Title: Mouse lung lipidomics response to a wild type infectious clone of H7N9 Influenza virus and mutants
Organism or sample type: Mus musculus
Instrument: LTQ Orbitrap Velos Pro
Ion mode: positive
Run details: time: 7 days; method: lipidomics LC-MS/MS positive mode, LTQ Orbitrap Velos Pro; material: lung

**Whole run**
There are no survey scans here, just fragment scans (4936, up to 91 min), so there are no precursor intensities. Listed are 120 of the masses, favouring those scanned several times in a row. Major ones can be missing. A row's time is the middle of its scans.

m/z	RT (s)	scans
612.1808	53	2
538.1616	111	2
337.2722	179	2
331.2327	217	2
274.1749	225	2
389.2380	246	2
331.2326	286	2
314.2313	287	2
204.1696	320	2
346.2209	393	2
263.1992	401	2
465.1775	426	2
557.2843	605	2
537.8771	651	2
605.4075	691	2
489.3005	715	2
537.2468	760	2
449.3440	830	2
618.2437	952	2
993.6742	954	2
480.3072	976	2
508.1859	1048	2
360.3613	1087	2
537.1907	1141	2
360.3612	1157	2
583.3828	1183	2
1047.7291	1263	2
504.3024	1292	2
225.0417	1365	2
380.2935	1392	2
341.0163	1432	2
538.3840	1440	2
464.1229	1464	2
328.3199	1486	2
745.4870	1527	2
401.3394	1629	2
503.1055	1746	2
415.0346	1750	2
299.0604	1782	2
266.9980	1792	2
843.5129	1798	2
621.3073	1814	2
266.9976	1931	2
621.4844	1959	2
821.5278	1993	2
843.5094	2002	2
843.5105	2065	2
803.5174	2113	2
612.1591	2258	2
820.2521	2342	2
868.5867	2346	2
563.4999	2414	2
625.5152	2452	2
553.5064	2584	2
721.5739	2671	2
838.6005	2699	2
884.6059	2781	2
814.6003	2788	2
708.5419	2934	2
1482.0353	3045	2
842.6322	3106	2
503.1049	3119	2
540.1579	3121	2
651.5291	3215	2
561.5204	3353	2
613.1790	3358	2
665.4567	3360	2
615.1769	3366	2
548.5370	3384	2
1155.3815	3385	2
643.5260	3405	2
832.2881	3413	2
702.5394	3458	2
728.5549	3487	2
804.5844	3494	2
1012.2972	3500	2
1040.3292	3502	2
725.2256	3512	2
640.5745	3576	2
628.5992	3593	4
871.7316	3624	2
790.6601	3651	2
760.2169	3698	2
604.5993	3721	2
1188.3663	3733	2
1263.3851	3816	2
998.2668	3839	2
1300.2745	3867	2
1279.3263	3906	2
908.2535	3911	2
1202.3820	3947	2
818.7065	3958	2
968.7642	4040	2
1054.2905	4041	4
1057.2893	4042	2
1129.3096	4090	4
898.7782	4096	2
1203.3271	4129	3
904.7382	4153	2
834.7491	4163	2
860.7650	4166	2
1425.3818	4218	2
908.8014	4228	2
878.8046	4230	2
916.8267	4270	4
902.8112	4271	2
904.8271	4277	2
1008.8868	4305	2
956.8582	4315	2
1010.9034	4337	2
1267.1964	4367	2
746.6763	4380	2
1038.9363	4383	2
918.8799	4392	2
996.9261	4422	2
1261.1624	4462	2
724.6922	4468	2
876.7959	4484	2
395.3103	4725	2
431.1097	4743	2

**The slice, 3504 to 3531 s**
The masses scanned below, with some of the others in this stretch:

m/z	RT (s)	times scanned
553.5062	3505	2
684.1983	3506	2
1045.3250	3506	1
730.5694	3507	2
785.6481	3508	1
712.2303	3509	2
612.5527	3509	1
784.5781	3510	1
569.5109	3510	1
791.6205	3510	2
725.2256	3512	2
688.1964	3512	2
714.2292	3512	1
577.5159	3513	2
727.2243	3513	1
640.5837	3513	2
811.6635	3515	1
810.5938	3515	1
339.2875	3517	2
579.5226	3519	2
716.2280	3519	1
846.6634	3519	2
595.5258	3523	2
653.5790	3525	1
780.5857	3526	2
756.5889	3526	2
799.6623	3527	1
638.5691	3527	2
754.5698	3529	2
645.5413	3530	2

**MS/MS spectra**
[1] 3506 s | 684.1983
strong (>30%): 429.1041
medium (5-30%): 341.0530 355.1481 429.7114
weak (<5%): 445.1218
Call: Reads as siloxane background ion. A better scan would help confirm this. Estimated probability 0.93.

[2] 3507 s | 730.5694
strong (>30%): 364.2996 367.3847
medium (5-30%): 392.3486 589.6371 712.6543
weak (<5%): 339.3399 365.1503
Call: Ion formula probably C41H81NO7P+.
Peaks:
m/z 364.2996 C26H38N+

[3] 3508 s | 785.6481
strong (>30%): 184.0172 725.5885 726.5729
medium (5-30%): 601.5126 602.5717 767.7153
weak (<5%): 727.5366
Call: Ion formula probably C45H90N2O6P+. A better scan would help confirm this.

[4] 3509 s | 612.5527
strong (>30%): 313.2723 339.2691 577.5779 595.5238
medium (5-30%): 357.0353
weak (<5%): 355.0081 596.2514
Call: Ion formula probably C37H74NO5+.

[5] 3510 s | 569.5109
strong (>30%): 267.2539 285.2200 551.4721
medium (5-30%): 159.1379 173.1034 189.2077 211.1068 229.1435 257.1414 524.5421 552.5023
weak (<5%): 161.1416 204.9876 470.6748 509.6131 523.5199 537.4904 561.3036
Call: Ion formula probably C35H69O5+. Estimated probability 0.66.
Peaks:
m/z 159.1379 C9H19O2+
m/z 229.1435 C12H21O4+
m/z 285.2200 C20H29O+

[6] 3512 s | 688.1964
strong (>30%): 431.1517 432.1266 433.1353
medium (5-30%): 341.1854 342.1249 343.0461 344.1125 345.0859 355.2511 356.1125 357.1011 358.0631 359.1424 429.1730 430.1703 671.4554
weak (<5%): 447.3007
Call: Ranked ion formulas (unconfirmed): C34H35NNaO13+ 0.10.

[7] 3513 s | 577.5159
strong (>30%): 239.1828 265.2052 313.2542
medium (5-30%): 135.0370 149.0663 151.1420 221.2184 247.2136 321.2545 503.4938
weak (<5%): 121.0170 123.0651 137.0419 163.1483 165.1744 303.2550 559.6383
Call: The ion is C37H69O4+. A better scan would help confirm this. Much of the strong signal is not assigned to this ion.

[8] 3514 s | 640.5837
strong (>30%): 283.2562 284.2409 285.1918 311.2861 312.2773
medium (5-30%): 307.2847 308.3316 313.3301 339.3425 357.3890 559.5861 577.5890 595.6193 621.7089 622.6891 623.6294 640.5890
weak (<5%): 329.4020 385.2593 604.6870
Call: Ion formula probably C39H78NO5+. Much of the strong signal is not assigned to this ion.

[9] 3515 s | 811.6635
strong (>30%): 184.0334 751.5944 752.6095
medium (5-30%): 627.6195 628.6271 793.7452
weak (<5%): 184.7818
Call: Ion formula probably C47H92N2O6P+. This ion alone may not settle the call. Much of the strong signal is not assigned to this ion.

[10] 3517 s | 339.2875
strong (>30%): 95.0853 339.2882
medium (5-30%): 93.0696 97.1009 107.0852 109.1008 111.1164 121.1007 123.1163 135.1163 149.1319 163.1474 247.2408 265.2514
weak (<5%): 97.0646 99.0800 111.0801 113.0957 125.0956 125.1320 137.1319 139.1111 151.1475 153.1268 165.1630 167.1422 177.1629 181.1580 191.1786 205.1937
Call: C21H39O3+; most likely C21H40O4 as [M+H-H2O]+. No structure assigned. Estimated probability 0.84.
Peaks:
m/z 93.0696 C7H9+
m/z 95.0853 C7H11+
m/z 97.0646 C6H9O+
m/z 97.1009 C7H13+
m/z 99.0800 C6H11O+
m/z 107.0852 C8H11+
m/z 109.1008 C8H13+
m/z 111.0801 C7H11O+
m/z 111.1164 C8H15+
m/z 121.1007 C9H13+
m/z 123.1163 C9H15+
m/z 125.0956 C8H13O+
m/z 125.1320 C9H17+
m/z 135.1163 C10H15+
m/z 137.1319 C10H17+
m/z 139.1111 C9H15O+
m/z 149.1319 C11H17+
m/z 151.1475 C11H19+
m/z 153.1268 C10H17O+
m/z 163.1474 C12H19+
m/z 165.1630 C12H21+
m/z 167.1422 C11H19O+
m/z 177.1629 C13H21+
m/z 191.1786 C14H23+
m/z 247.2408 C18H31+ (C3H8O3 lost)
m/z 265.2514 C18H33O+ (C3H6O2 lost)
m/z 339.2882 precursor

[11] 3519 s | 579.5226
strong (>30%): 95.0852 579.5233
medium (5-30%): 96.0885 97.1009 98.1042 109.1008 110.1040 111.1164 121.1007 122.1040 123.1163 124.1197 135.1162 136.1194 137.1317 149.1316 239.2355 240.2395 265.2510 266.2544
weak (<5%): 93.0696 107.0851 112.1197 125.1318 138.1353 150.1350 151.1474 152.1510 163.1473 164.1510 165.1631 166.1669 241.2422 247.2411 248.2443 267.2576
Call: Small ions: 165.1631 C12H21+, 163.1473 C12H19+, 151.1474 C11H19+, 149.1316 C11H17+, 137.1317 C10H17+, 135.1162 C10H15+, 125.1318 C9H17+, 123.1163 C9H15+, 121.1007 C9H13+, 111.1164 C8H15+, 109.1008 C8H13+, 107.0851 C8H11+, 97.1009 C7H13+, 95.0852 C7H11+, 93.0696 C7H9+.

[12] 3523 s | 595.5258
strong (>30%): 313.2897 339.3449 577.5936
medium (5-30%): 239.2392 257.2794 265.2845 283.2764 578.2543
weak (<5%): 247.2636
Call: The ion is C37H71O5+. A better scan would help confirm this.

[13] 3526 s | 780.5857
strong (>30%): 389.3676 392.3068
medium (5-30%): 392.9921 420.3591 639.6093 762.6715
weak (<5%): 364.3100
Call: Ion formula probably C45H83NO7P+. Estimated probability 0.74.

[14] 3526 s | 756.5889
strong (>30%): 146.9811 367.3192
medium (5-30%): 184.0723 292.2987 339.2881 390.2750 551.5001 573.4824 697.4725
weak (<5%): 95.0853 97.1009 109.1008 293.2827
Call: The ion is C43H83NO7P+. Estimated probability 0.99. Class: Glycerophospholipids.
Peaks:
m/z 95.0853 C7H11+
m/z 184.0723 C5H15NO4P+
m/z 292.2987 C20H38N+
m/z 339.2881 C21H39O3+
m/z 367.3192 C23H43O3+
m/z 390.2750 C20H41NO4P+
m/z 551.5001 C35H67O4+

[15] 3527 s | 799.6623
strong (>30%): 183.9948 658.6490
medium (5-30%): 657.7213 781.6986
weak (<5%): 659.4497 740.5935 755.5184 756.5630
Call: A weak lead: PE-Cer 44:2;O2, C46H91N2O6P, [M+H]+. Estimated probability 0.55.
Peaks:
m/z 658.6490 C44H84NO2+

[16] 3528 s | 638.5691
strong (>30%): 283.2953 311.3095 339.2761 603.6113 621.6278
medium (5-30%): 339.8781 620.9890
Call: Ion formula probably C39H76NO5+. A better scan would help confirm this. Much of the strong signal is not assigned to this ion.

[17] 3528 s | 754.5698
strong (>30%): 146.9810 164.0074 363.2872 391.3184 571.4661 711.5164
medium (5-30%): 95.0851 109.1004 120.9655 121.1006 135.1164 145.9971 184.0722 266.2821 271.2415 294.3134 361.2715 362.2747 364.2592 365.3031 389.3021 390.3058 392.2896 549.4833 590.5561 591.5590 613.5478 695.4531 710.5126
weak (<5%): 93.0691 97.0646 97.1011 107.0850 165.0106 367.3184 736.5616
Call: Ion formula probably C43H81NO7P+. Estimated probability 0.87. Class: Glycerophospholipids.
Peaks:
m/z 93.0691 C7H9+
m/z 95.0851 C7H11+
m/z 97.0646 C6H9O+
m/z 97.1011 C7H13+
m/z 107.0850 C8H11+
m/z 109.1004 C8H13+
m/z 121.1006 C9H13+
m/z 135.1164 C10H15+
m/z 184.0722 C5H15NO4P+
m/z 266.2821 C18H36N+
m/z 271.2415 C20H31+
m/z 294.3134 C20H40N+
m/z 361.2715 C23H37O3+
m/z 363.2872 C23H39O3+
m/z 364.2592 C18H39NO4P+
m/z 365.3031 C23H41O3+
m/z 367.3184 C23H43O3+
m/z 389.3021 C25H41O3+
m/z 391.3184 C25H43O3+
m/z 392.2896 C20H43NO4P+
m/z 549.4833 C35H65O4+
m/z 710.5126 C40H73NO7P+ (C3H8 lost)
m/z 711.5164 C40H74NO7P+•
m/z 736.5616 C43H79NO6P+ (H2O lost)

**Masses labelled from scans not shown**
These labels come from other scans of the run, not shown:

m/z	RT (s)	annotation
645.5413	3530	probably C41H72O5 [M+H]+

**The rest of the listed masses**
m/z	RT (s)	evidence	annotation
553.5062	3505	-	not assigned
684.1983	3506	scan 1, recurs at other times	probably a siloxane background ion (perhaps background, or a peak's tail)
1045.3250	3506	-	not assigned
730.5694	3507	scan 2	tentatively C41H81NO7P+
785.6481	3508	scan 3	tentatively C45H90N2O6P+
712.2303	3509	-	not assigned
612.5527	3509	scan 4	tentatively C37H74NO5+
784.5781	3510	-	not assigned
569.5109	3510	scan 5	tentatively C35H69O5+
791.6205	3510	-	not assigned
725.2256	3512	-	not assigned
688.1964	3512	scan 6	not assigned
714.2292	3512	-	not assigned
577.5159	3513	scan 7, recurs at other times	probably C37H69O4+ (the spectrum may be mixed) (perhaps background, or a peak's tail)
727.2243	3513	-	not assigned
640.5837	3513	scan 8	tentatively C39H78NO5+ (the spectrum may be mixed)
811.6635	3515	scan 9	tentatively C47H92N2O6P+ (the spectrum may be mixed)
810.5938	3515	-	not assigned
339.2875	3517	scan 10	probably C21H40O4 [M+H-H2O]+
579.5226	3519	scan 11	not assigned
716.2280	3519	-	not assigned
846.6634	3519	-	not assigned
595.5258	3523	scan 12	probably C37H71O5+
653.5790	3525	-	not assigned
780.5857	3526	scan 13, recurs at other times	tentatively C45H83NO7P+ (perhaps background, or a peak's tail)
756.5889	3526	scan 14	C43H83NO7P+
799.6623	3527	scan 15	tentatively PE-Cer 44:2;O2, C46H91N2O6P [M+H]+
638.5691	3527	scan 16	tentatively C39H76NO5+ (the spectrum may be mixed)
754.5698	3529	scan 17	tentatively C43H81NO7P+